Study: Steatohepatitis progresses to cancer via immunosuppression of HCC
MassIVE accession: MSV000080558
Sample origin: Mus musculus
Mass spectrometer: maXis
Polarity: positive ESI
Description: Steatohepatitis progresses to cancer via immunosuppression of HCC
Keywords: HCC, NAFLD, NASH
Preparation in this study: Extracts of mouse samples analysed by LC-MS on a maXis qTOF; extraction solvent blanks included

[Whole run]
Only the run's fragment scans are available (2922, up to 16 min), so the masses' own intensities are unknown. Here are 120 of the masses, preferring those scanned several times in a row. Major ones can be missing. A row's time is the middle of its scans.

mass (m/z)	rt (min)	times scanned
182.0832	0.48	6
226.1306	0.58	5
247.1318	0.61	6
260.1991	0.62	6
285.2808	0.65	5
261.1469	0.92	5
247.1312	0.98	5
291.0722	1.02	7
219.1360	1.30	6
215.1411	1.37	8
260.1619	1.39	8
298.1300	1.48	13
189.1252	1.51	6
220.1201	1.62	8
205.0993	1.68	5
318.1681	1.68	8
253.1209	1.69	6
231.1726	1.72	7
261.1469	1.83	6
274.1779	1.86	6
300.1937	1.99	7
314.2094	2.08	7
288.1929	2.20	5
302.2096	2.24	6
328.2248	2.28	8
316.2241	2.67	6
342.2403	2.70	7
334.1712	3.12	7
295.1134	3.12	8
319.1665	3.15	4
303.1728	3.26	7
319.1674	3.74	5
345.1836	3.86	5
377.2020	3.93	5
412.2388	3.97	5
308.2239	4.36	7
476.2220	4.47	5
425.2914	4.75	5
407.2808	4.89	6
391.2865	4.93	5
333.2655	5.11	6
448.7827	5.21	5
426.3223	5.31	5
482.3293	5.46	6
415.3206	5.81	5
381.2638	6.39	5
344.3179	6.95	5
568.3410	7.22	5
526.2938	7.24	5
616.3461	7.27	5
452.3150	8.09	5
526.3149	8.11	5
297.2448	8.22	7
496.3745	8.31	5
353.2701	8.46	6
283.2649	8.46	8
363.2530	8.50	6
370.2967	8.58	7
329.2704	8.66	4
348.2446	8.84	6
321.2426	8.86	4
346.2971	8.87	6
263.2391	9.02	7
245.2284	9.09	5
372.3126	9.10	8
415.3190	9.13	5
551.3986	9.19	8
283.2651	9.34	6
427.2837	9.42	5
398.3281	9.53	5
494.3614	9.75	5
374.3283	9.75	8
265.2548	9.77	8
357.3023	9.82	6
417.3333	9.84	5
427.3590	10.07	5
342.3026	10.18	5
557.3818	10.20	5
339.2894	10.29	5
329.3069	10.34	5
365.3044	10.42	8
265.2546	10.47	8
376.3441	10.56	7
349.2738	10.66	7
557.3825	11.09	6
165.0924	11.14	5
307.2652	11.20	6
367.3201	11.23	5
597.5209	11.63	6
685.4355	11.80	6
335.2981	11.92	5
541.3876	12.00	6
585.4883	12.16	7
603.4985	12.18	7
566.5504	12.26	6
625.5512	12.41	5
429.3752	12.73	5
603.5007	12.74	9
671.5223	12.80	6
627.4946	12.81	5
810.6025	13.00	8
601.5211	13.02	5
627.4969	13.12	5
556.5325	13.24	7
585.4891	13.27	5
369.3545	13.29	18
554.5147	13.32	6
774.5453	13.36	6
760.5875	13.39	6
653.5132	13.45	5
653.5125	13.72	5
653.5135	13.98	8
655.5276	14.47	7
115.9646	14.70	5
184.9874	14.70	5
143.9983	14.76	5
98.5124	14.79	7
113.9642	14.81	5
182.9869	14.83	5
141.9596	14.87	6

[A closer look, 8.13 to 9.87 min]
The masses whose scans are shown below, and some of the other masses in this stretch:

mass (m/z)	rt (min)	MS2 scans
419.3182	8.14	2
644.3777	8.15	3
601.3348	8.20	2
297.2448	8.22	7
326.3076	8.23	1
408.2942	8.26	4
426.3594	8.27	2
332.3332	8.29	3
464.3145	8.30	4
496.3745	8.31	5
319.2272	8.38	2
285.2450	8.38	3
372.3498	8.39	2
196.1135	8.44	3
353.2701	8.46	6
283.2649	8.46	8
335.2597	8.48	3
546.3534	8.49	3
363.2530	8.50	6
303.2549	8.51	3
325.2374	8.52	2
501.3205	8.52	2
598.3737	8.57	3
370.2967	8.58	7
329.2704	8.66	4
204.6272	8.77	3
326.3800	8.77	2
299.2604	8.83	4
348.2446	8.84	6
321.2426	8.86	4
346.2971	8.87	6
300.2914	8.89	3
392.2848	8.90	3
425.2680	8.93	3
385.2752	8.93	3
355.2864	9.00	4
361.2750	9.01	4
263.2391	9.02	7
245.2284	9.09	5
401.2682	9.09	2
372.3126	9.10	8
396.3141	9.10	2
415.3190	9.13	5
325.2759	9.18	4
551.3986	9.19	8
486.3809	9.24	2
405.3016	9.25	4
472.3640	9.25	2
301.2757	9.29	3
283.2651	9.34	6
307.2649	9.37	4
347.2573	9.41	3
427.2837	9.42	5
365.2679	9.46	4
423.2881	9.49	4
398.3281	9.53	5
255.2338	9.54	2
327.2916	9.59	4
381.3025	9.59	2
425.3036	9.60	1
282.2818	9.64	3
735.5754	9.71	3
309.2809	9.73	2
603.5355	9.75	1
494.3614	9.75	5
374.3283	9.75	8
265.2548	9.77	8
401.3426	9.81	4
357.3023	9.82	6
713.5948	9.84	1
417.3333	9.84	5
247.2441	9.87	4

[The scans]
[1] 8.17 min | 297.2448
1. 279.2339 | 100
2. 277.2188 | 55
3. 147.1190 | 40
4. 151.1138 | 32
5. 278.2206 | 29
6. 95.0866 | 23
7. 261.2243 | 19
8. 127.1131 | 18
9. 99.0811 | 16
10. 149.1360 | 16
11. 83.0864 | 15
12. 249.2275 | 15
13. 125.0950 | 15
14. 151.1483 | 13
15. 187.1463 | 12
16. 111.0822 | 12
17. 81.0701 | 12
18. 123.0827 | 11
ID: Likely formula C18H32O3 ([M+H]+, ion C18H33O3+).

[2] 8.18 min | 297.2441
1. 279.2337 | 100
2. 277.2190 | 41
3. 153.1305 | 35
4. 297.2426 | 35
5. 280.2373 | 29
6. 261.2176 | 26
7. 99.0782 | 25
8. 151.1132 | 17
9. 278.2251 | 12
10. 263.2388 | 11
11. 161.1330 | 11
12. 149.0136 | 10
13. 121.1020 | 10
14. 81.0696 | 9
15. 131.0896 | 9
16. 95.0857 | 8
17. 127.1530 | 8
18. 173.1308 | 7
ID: Composition C18H33O3+; not identified further.

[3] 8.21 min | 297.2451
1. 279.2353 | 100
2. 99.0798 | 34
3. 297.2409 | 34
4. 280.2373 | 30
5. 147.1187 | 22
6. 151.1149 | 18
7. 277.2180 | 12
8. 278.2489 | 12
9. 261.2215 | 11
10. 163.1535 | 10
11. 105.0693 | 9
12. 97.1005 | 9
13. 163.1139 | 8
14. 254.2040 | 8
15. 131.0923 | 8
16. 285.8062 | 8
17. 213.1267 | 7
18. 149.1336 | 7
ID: Ion formula probably C18H33O3+. Estimated probability 0.87.
Peak formulas, by exact mass: 97.1005: C7H13+; 99.0798: C6H11O+; 105.0693: C8H9+; 147.1187: C11H15+; 149.1336: C11H17+; 261.2215: C18H29O+ loss of 2 H2O; 279.2353: C18H31O2+ loss of H2O; 297.2409: C18H33O3+ precursor

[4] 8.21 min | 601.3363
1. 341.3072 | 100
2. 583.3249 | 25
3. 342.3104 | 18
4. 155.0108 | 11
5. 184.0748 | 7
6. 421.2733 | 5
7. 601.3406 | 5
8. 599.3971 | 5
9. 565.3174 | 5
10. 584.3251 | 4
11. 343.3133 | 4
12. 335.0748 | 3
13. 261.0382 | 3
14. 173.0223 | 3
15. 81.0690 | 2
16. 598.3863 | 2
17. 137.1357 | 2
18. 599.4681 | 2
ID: Likely the lipid LPI 18:0 (C27H53O12P, [M+H]+). Estimated probability 0.78.
Peak formulas, by exact mass: 155.0108: C3H8O5P+; 341.3072: C21H41O3+; 421.2733: C21H42O6P+; 565.3174: C27H50O10P+ loss of 2 H2O; 583.3249: C27H52O11P+ loss of H2O; 601.3406: C27H54O12P+ precursor

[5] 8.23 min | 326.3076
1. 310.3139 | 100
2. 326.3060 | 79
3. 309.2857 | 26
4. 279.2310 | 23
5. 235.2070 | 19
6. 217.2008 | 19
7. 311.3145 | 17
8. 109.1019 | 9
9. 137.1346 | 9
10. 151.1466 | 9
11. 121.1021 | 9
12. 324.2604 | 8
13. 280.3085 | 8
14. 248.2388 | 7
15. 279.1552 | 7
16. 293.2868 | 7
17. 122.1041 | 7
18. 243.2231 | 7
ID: Ion formula probably C20H40NO2+. Much of the strong signal is not assigned to this ion.

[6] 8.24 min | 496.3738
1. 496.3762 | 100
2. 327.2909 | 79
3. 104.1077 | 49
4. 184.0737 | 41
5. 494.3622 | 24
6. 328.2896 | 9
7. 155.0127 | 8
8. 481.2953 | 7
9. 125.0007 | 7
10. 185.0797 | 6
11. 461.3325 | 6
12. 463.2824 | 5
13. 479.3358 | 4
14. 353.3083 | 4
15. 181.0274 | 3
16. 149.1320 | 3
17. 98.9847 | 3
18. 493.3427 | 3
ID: Likely formula C25H54NO6P ([M+H]+, ion C25H55NO6P+). This scan alone may not settle the call. Estimated probability 0.72.
Peak formulas, by exact mass: 104.1077: C5H14NO+; 125.0007: C2H6O4P+; 181.0274: C5H10O5P+; 184.0737: C5H15NO4P+; 327.2909: C20H39O3+; 353.3083: C22H41O3+; 496.3762: C25H55NO6P+ precursor

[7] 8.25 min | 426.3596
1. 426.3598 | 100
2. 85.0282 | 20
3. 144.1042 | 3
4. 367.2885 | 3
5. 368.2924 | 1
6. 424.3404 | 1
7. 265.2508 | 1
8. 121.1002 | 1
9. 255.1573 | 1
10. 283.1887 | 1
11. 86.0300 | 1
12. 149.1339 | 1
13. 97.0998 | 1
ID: [M+H]+ of CAR 18:1, C25H47NO4; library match, given at the level the spectrum supports.
Peak formulas, by exact mass: 85.0282: C4H5O2+; 367.2885: C22H39O4+ loss of C3H9N; 426.3598: C25H48NO4+ precursor

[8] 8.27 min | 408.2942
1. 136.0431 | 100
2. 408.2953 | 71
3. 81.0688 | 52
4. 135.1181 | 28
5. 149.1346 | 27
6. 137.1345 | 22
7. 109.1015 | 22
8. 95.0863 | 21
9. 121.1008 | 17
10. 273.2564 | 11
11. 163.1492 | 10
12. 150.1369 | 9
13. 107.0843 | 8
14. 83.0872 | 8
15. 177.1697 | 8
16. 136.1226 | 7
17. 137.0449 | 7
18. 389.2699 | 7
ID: Likely formula C24H41NO2S ([M+H]+, ion C24H42NO2S+). This scan alone may not settle the call. Estimated probability 0.89.
Ranked candidates for C24H41NO2S [M+H]+: COC(=O)C(N)CSCC=C(C)CCC=C(C)CCC=C(C)CCC=C(C)C (0.30); COC(=O)C(CS)NCC=C(C)CCC=C(C)CCC=C(C)CCC=C(C)C (0.03); COC(=O)C(N)CSC(C=C(C)CCC=C(C)C)CC=C(C)CCC=C(C)C (0.03); none of these (0.64)
Peak formulas, by exact mass: 83.0872: C6H11+; 95.0863: C7H11+; 109.1015: C8H13+; 121.1008: C9H13+; 135.1181: C10H15+; 136.0431: C4H10NO2S+; 163.1492: C12H19+; 408.2953: C24H42NO2S+ precursor

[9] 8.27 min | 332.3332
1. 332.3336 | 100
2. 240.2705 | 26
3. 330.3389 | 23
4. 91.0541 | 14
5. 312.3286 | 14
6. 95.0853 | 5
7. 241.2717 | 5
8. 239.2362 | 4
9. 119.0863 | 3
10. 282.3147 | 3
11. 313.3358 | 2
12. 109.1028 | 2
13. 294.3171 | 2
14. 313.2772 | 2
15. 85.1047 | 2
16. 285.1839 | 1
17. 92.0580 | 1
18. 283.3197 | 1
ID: Likely Benzyl-dimethyl-tetradecylammonium, CCCCCCCCCCCCCC[N+](C)(C)Cc1ccccc1 or a close isomer (C23H42N, [M]+). Estimated probability 0.86.
Peak formulas, by exact mass: 91.0541: C7H7+; 95.0853: C7H11+; 109.1028: C8H13+; 119.0863: C9H11+; 240.2705: C16H34N+ loss of C7H8; 282.3147: C19H40N+ loss of C4H2; 294.3171: C20H40N+ loss of C3H2; 332.3336: C23H42N+ precursor

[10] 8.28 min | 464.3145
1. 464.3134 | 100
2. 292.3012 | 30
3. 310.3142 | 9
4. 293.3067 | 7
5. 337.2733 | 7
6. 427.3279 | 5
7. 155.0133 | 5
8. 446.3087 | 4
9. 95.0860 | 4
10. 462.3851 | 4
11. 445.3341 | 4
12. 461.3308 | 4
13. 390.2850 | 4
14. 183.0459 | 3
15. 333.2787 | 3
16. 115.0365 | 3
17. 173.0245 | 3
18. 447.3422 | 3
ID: Elutes with scan 7, and together they fit one molecule, C25H47NO4, as [M+H]+ there and [M+K]+ here. Without that clue: Likely formula C23H46NO6P ([M+H]+, ion C23H47NO6P+). Estimated probability 0.80.
Peak formulas, by exact mass: 95.0860: C7H11+; 292.3012: C20H38N+; 310.3142: C20H40NO+; 333.2787: C22H37O2+; 337.2733: C21H37O3+; 446.3087: C23H45NO5P+ loss of H2O; 464.3134: C23H47NO6P+ precursor

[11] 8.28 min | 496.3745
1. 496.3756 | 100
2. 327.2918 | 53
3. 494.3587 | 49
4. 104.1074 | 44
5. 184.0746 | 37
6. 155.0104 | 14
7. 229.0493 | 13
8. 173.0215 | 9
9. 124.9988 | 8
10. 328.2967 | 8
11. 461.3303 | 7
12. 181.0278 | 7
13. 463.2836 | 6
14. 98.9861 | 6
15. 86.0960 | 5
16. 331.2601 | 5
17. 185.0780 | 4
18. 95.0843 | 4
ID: A weak lead: LPC O-17:0, C25H54NO6P, [M+H]+. This scan alone may not settle the call. Estimated probability 0.50.
Peak formulas, by exact mass: 86.0960: C5H12N+; 104.1074: C5H14NO+; 155.0104: C3H8O5P+; 173.0215: C3H10O6P+; 184.0746: C5H15NO4P+; 327.2918: C20H39O3+; 496.3756: C25H55NO6P+ precursor

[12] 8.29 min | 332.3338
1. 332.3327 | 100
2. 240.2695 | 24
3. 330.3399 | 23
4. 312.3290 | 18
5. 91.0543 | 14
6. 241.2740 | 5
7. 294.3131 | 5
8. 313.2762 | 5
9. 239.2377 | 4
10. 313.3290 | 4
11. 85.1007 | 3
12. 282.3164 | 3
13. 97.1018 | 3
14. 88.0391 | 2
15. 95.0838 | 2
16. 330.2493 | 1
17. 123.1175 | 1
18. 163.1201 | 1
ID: Likely Benzyl-dimethyl-tetradecylammonium, CCCCCCCCCCCCCC[N+](C)(C)Cc1ccccc1 or a close isomer (C23H42N, [M]+).

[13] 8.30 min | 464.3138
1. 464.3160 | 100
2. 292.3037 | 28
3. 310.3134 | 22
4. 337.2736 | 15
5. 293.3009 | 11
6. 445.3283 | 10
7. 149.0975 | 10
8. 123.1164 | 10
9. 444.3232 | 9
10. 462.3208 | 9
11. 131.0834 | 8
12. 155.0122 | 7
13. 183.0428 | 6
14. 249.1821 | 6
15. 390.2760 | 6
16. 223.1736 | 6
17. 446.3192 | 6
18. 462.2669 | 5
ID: Comes out with scan 7, and the two masses fit one molecule, C25H47NO4, as [M+H]+ there and [M+K]+ here. Without that clue: Composition C23H47NO6P+; not identified further. This scan alone may not settle the call.

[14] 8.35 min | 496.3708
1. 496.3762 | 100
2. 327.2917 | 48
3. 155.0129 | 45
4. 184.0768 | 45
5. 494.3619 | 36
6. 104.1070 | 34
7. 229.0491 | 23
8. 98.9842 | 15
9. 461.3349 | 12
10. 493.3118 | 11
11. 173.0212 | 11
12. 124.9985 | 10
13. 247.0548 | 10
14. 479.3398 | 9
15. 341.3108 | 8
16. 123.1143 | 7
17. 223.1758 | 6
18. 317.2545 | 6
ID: Neutral losses: H2O + NH3 to 461.3349. By mass alone: 104.1070 C5H14NO+.

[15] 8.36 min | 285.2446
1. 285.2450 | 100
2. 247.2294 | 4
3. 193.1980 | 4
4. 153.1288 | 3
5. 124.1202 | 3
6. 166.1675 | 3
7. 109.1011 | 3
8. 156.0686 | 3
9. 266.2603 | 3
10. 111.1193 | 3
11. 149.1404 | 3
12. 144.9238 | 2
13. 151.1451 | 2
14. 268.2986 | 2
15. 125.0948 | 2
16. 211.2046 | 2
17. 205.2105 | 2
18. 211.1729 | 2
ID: Ion formula probably C17H33O3+.

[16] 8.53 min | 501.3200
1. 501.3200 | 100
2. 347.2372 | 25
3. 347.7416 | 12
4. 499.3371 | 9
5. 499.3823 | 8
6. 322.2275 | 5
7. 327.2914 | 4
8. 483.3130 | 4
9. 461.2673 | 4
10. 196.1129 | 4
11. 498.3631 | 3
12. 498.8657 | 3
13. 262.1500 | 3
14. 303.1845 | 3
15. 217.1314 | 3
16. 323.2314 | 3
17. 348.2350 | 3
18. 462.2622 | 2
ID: Neutral losses: H2O to 483.3130.

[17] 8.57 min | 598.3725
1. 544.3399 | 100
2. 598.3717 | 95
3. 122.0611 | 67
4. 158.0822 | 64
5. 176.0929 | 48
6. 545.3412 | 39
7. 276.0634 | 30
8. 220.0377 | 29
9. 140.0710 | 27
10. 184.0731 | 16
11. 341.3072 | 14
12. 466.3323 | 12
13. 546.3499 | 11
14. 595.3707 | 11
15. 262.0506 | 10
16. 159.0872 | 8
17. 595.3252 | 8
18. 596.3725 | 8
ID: Neutral losses: 3 H2O to 544.3399, C5H8O4 to 466.3323.

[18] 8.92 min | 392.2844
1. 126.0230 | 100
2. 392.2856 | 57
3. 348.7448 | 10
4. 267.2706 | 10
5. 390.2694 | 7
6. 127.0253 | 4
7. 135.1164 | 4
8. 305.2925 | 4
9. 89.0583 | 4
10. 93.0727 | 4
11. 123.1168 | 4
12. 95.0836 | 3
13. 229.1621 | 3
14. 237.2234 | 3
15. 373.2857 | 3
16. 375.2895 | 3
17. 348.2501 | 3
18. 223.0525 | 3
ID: [M+H]+ of C20H41NO4S; a weak lead is Tau-C18:0, CCCCCCCCCCCCCCCCCC(=O)NCCS(=O)(=O)O or something close to it. Estimated probability 0.58.
Ranked candidates for C20H41NO4S [M+H]+: Tau-C18:0, CCCCCCCCCCCCCCCCCC(=O)NCCS(=O)(=O)O (0.43); none of these (0.57)
Peak formulas, by exact mass: 126.0230: C2H8NO3S+; 267.2706: C18H35O+; 392.2856: C20H42NO4S+ precursor

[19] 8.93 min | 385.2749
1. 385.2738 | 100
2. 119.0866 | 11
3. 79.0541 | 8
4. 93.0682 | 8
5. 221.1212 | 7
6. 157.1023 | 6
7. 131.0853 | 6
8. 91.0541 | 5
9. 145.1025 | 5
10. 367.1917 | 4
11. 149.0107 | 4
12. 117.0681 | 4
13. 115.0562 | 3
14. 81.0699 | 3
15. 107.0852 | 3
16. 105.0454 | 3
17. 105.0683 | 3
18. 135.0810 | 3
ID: Composition C25H37O3+; not identified further.

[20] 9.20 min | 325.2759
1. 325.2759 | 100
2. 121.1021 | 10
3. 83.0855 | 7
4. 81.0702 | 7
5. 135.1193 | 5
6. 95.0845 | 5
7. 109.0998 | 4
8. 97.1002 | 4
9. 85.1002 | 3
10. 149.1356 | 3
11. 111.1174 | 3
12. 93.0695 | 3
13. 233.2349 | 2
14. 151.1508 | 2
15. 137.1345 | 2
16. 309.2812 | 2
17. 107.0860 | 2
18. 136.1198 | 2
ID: Ion formula probably C20H37O3+. Estimated probability 0.88.
Peak formulas, by exact mass: 81.0702: C6H9+; 83.0855: C6H11+; 85.1002: C6H13+; 93.0695: C7H9+; 97.1002: C7H13+; 107.0860: C8H11+; 111.1174: C8H15+; 121.1021: C9H13+; 325.2759: C20H37O3+ precursor

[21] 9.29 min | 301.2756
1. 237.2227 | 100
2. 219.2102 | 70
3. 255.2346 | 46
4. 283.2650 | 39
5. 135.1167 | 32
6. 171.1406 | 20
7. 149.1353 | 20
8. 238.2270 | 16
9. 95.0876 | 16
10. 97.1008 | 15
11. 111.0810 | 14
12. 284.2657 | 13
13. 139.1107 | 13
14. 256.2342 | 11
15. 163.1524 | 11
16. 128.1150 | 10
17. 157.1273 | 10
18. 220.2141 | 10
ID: Likely formula C18H36O3 ([M+H]+, ion C18H37O3+). Estimated probability 0.97. Class: Fatty Acyls.
Ranked candidates for C18H36O3 [M+H]+: ethyl 10-hydroxyhexadecanoate, CCCCCCC(O)CCCCCCCCC(=O)OCC (0.06); ethyl 11-hydroxyhexadecanoate, CCCCCC(O)CCCCCCCCCC(=O)OCC (0.05); ethyl 16-hydroxyhexadecanoate, CCOC(=O)CCCCCCCCCCCCCCCO (0.04); none of these (0.85)
Peak formulas, by exact mass: 97.1008: C7H13+; 111.0810: C7H11O+; 135.1167: C10H15+; 219.2102: C16H27+; 237.2227: C16H29O+; 255.2346: C16H31O2+ loss of C2H6O; 283.2650: C18H35O2+ loss of H2O

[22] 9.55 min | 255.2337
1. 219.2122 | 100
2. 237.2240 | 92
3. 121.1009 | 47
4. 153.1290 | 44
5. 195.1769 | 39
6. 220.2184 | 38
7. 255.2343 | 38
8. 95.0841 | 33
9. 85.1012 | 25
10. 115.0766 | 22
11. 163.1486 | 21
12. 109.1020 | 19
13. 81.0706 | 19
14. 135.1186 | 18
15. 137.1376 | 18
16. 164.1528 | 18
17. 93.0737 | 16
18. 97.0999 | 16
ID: Composition C16H31O2+; not identified further. Estimated probability 1.00.
Peak formulas, by exact mass: 81.0706: C6H9+; 85.1012: C6H13+; 109.1020: C8H13+; 115.0766: C6H11O2+; 121.1009: C9H13+; 135.1186: C10H15+; 153.1290: C10H17O+; 219.2122: C16H27+ loss of 2 H2O; 237.2240: C16H29O+ loss of H2O; 255.2343: C16H31O2+ precursor

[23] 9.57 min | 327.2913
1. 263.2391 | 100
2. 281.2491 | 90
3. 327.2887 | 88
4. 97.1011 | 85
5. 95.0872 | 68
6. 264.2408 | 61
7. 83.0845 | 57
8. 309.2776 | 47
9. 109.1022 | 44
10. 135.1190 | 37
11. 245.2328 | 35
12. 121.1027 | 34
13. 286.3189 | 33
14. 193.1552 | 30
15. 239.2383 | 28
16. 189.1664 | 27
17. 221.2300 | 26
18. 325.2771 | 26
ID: Composition C20H39O3+; not identified further. Estimated probability 0.94. Class: Fatty Acyls.
Peak formulas, by exact mass: 95.0872: C7H11+; 97.1011: C7H13+; 109.1022: C8H13+; 121.1027: C9H13+; 239.2383: C16H31O+ loss of C4H8O2; 263.2391: C18H31O+; 281.2491: C18H33O2+ loss of C2H6O; 309.2776: C20H37O2+ loss of H2O; 327.2887: C20H39O3+ precursor

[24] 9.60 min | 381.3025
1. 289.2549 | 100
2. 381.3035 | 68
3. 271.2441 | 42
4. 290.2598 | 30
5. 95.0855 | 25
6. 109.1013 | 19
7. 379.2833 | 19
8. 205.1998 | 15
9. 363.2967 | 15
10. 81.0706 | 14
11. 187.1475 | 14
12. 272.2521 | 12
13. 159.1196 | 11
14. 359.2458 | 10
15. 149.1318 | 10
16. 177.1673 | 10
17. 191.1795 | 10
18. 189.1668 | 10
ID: Composition C23H41O4+; not identified further. Estimated probability 0.99.
Peak formulas, by exact mass: 81.0706: C6H9+; 95.0855: C7H11+; 109.1013: C8H13+; 149.1318: C11H17+; 187.1475: C14H19+; 191.1795: C14H23+; 271.2441: C20H31+; 289.2549: C20H33O+ loss of C3H8O3; 381.3035: C23H41O4+ precursor

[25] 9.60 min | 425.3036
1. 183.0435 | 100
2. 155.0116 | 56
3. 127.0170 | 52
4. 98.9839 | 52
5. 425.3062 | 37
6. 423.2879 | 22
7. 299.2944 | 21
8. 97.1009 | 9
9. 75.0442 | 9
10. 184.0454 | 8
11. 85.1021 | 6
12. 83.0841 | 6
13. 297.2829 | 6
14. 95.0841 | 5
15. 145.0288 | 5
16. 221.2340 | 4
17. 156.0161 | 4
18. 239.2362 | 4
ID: Ion formula probably C21H46O6P+. Estimated probability 0.83.
Ranked candidates for C21H45O6P [M+H]+: 2,3-dihydroxypropyl 16-methylheptadecyl hydrogen phosphate, CC(C)CCCCCCCCCCCCCCCOP(=O)(O)OCC(O)CO (0.19); 2,3-dihydroxypropyl octadecyl hydrogen phosphate, CCCCCCCCCCCCCCCCCCOP(=O)(O)OCC(O)CO (0.15); CCCCCCCCCCCCCCCCCCOCC(CO)OP(=O)(O)O (0.05); none of these (0.61)
Peak formulas, by exact mass: 75.0442: C3H7O2+; 85.1021: C6H13+; 97.1009: C7H13+; 98.9839: H4O4P+; 127.0170: C2H8O4P+; 155.0116: C3H8O5P+; 299.2944: C19H39O2+; 425.3062: C21H46O6P+ precursor

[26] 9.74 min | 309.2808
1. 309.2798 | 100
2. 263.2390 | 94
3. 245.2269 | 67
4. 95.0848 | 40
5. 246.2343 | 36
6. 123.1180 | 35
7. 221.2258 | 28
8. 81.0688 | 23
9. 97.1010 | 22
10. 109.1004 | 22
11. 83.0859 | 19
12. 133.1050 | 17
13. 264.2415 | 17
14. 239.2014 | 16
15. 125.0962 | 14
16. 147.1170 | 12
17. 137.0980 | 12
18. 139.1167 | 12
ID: Composition C20H37O2+; not identified further. Estimated probability 1.00.
Peak formulas, by exact mass: 83.0859: C6H11+; 95.0848: C7H11+; 97.1010: C7H13+; 109.1004: C8H13+; 123.1180: C9H15+; 125.0962: C8H13O+; 137.0980: C9H13O+; 147.1170: C11H15+; 221.2258: C16H29+ loss of C4H8O2; 239.2014: C15H27O2+ loss of C5H10; 245.2269: C18H29+; 263.2390: C18H31O+ loss of C2H6O; 309.2798: C20H37O2+ precursor

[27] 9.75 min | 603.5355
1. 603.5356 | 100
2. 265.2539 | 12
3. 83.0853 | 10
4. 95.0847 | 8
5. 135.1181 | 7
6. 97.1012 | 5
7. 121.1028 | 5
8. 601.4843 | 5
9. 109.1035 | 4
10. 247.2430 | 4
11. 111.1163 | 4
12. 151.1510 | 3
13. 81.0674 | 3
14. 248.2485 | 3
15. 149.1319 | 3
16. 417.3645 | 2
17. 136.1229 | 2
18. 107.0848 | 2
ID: Likely formula C39H72O5 ([M+H-H2O]+, ion C39H71O4+). Estimated probability 0.93.
Peak formulas, by exact mass: 83.0853: C6H11+; 95.0847: C7H11+; 97.1012: C7H13+; 107.0848: C8H11+; 111.1163: C8H15+; 121.1028: C9H13+; 135.1181: C10H15+; 149.1319: C11H17+; 247.2430: C18H31+; 265.2539: C18H33O+; 603.5356: C39H71O4+ precursor

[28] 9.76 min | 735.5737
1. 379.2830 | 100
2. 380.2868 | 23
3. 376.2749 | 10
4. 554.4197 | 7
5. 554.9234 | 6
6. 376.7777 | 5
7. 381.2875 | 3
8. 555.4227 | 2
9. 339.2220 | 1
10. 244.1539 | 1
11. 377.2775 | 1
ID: Composition C42H80NaO8+; not identified further. Estimated probability 0.95. Class: Glycerolipids.

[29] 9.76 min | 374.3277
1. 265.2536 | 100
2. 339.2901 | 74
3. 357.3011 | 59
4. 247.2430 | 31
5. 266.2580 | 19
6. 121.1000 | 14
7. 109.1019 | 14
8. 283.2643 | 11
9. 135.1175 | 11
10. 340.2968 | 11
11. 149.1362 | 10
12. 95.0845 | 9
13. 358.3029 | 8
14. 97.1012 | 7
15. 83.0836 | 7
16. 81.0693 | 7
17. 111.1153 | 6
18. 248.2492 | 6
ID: Lipid MG 18:1 (C21H40O4, [M+NH4]+); chains and positions are not fixed. Estimated probability 0.93.
Peak formulas, by exact mass: 81.0693: C6H9+; 97.1012: C7H13+; 109.1019: C8H13+; 135.1175: C10H15+; 247.2430: C18H31+; 265.2536: C18H33O+; 283.2643: C18H35O2+ loss of C3H9NO2; 339.2901: C21H39O3+ loss of H2O + NH3; 357.3011: C21H41O4+ loss of NH3

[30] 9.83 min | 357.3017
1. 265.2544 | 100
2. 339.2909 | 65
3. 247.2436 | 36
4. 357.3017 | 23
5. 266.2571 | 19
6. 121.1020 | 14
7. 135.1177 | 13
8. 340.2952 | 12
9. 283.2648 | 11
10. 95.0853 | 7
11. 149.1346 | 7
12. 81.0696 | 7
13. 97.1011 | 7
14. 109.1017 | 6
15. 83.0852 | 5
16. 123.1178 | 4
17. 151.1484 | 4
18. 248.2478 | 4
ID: Comes out with scan 29, and the two masses fit one molecule, C21H40O4, as [M+NH4]+ there and [M+H]+ here. Lipid MG 18:1 (C21H40O4, [M+H]+), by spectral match. Double-bond position and branching are not determined.
Peak formulas, by exact mass: 81.0696: C6H9+; 83.0852: C6H11+; 95.0853: C7H11+; 97.1011: C7H13+; 109.1017: C8H13+; 121.1020: C9H13+; 123.1178: C9H15+; 135.1177: C10H15+; 151.1484: C11H19+; 247.2436: C18H31+; 265.2544: C18H33O+ loss of C3H8O3; 283.2648: C18H35O2+ loss of C3H6O2; 339.2909: C21H39O3+ loss of H2O; 357.3017: C21H41O4+ precursor

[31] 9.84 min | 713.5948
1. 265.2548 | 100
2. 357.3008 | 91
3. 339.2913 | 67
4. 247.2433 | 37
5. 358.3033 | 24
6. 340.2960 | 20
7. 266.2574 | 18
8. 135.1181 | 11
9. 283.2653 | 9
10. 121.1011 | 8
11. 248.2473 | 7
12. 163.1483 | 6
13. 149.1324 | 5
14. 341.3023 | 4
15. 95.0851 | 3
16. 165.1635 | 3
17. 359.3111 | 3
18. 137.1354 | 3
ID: Comes out with scan 29, and the two masses fit one molecule, C21H40O4, as [M+NH4]+ there and [2M+H]+ here. The ion is then C42H81O8+.
Peak formulas, by exact mass: 121.1011: C9H13+; 135.1181: C10H15+; 149.1324: C11H17+; 163.1483: C12H19+; 247.2433: C18H31+; 265.2548: C18H33O+; 283.2653: C18H35O2+; 339.2913: C21H39O3+; 357.3008: C21H41O4+

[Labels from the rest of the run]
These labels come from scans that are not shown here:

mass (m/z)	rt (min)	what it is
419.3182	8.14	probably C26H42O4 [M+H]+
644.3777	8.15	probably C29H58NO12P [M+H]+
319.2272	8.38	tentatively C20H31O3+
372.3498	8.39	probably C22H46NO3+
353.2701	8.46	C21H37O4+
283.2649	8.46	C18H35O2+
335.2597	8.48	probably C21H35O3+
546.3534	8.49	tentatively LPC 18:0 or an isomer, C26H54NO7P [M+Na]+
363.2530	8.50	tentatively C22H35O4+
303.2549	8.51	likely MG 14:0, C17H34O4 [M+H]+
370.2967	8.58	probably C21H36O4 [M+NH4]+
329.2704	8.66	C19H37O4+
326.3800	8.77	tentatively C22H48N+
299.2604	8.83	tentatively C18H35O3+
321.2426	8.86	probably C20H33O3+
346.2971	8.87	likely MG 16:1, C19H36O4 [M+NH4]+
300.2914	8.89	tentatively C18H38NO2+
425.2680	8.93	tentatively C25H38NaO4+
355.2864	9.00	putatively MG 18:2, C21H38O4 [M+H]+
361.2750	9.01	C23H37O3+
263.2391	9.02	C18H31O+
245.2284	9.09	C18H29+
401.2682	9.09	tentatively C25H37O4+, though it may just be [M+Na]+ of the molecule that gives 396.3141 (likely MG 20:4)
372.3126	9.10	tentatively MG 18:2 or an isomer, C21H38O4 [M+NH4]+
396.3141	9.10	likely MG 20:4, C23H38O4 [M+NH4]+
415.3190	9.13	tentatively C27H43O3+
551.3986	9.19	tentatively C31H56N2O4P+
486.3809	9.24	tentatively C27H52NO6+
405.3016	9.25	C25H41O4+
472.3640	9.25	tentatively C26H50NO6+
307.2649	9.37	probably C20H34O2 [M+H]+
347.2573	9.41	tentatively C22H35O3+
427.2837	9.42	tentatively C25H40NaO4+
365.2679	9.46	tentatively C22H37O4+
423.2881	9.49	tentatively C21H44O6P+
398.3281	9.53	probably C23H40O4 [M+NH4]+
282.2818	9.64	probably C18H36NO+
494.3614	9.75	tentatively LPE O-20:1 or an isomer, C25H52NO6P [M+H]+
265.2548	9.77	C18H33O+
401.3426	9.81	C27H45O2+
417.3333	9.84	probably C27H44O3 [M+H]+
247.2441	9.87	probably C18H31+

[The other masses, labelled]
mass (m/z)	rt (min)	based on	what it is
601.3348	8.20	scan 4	likely LPI 18:0, C27H53O12P [M+H]+
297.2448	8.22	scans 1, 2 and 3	probably C18H32O3 [M+H]+
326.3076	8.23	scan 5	tentatively C20H40NO2+ (the spectrum may be mixed)
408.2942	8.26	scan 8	probably C24H41NO2S [M+H]+
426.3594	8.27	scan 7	putatively CAR 18:1, C25H47NO4 [M+H]+
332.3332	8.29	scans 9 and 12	likely Benzyl-dimethyl-tetradecylammonium or an isomer, C23H42N [M]+, usually a lab contaminant
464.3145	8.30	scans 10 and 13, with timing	probably C23H46NO6P [M+H]+, though it may just be [M+K]+ of the molecule that gives 426.3594 (putatively CAR 18:1)
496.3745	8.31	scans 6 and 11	tentatively LPC O-17:0, C25H54NO6P [M+H]+
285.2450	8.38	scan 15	tentatively C17H33O3+
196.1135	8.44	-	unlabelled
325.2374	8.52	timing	probably [M+Na]+ of the molecule that gives 303.2549 (likely MG 14:0)
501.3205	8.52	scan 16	unlabelled
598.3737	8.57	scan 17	unlabelled
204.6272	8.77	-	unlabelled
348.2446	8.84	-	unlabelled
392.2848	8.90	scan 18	tentatively Tau-C18:0 or an isomer, C20H41NO4S [M+H]+
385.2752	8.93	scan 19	probably C25H37O3+
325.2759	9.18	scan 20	tentatively C20H37O3+
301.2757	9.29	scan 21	probably C18H36O3 [M+H]+
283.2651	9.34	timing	probably [M+H-H2O]+ of the molecule that gives 301.2757 (C18H36O3)
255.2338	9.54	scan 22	C16H31O2+
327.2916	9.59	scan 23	C20H39O3+
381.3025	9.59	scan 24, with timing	probably [M+H]+ of the molecule that gives 398.3281 (C23H40O4)
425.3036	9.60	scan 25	tentatively C21H46O6P+
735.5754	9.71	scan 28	C42H80NaO8+
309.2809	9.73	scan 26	C20H37O2+
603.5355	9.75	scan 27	probably C39H72O5 [M+H-H2O]+
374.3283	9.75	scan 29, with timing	probably [M+NH4]+ of the molecule that gives 357.3023 (putatively MG 18:1)
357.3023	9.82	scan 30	putatively MG 18:1, C21H40O4 [M+H]+
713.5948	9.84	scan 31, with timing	probably [2M+H]+ of the molecule that gives 357.3023 (putatively MG 18:1)

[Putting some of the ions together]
- At 8.51 min, 2 masses probably come from one molecule, likely MG 14:0 (C17H34O4): 303.2549 [M+H]+ and 325.2374 [M+Na]+.
- At 9.29 min, 2 masses probably come from one molecule, C18H36O3: 301.2757 [M+H]+ and 283.2651 [M+H-H2O]+.
- At 9.53 min, 2 masses probably come from one molecule, C23H40O4: 398.3281 [M+NH4]+ and 381.3025 [M+H]+.
- At 9.82 min, 3 masses probably come from one molecule, putatively MG 18:1 (C21H40O4): 357.3023 [M+H]+, 374.3283 [M+NH4]+ and 713.5948 [2M+H]+.